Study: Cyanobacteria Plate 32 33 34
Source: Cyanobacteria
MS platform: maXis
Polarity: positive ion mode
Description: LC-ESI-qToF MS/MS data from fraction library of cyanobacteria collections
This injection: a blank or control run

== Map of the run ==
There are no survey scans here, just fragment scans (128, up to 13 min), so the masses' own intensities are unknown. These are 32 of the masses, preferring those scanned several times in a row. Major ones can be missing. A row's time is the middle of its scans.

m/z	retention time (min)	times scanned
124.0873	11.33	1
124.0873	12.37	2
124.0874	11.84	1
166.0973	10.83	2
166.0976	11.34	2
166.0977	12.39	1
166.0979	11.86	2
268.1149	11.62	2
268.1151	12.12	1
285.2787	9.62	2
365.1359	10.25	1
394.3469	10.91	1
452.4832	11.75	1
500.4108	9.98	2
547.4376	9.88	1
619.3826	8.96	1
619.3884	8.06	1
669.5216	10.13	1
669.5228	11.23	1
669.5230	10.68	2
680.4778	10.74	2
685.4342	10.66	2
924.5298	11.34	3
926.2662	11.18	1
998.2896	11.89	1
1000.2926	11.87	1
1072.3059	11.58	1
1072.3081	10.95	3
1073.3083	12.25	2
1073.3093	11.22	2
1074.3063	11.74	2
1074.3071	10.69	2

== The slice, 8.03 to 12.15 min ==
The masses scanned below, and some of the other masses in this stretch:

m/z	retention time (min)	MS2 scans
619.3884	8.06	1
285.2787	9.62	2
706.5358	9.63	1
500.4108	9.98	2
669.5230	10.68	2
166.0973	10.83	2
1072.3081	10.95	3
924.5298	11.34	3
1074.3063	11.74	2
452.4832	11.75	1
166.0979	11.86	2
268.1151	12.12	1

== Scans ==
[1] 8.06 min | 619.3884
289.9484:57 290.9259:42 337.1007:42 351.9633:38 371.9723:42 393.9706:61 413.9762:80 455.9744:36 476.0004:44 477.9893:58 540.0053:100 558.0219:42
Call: Tentative composition C35H55O9+. This scan alone may not settle the call. Some main peaks are unassigned, so the spectrum may be mixed.

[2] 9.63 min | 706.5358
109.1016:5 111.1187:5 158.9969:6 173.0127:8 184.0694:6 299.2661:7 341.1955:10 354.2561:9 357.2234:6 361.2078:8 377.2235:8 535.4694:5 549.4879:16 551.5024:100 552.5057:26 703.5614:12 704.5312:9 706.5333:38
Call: Tentative composition C38H77NO8P+. Class: Glycerophospholipids.
Fragment ions:
  109.1016 = C8H13+
  377.2235 = C22H34O3P+
  535.4694 = C34H63O4+
  549.4879 = C35H65O4+
  551.5024 = C35H67O4+

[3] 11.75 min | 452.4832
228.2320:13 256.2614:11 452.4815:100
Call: Tentative composition C30H62NO+.
Candidates for C30H61NO [M+H]+, with the chance of each:
  9% N-tetradecylhexadecanamide, CCCCCCCCCCCCCCCC(=O)NCCCCCCCCCCCCCC
  6% N-hexadecyltetradecanamide, CCCCCCCCCCCCCCCCNC(=O)CCCCCCCCCCCCC
  85% other
Fragment ions:
  228.2320 = C14H30NO+
  452.4815 = C30H62NO+ precursor

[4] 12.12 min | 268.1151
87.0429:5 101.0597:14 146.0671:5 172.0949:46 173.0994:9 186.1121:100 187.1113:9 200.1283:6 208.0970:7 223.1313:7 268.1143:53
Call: Ion C11H19NNaO5+, likely [M+Na]+ of C11H19NO5; structure open. This scan alone may not settle the call.
Candidates for C11H19NO5 [M+Na]+, with the chance of each:
  9% CCC(=O)OCCN(CCOC(C)=O)C(C)=O (in silico)
  8% 2-[formyl(2-propanoyloxyethyl)amino]ethyl propanoate, CCC(=O)OCCN(C=O)CCOC(=O)CC
  83% other
Fragment ions:
  87.0429 = C4H7O2+
  101.0597 = C5H9O2+
  172.0949 = C6H15NNaO3+
  186.1121 = C9H16NO3+
  200.1283 = C10H18NO3+
  208.0970 = C11H14NO3+
  268.1143 = C11H19NNaO5+ precursor

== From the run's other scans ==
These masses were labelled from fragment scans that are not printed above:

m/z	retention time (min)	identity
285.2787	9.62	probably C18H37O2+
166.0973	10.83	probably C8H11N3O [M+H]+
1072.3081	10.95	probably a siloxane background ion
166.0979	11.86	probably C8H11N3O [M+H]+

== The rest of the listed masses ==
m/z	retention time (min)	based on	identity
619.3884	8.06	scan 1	tentatively C35H55O9+ (the spectrum may be mixed)
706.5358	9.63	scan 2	tentatively C38H77NO8P+
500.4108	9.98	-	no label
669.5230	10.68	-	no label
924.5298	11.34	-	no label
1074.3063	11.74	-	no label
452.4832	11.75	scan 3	tentatively C30H62NO+
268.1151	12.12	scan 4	probably C11H19NO5 [M+Na]+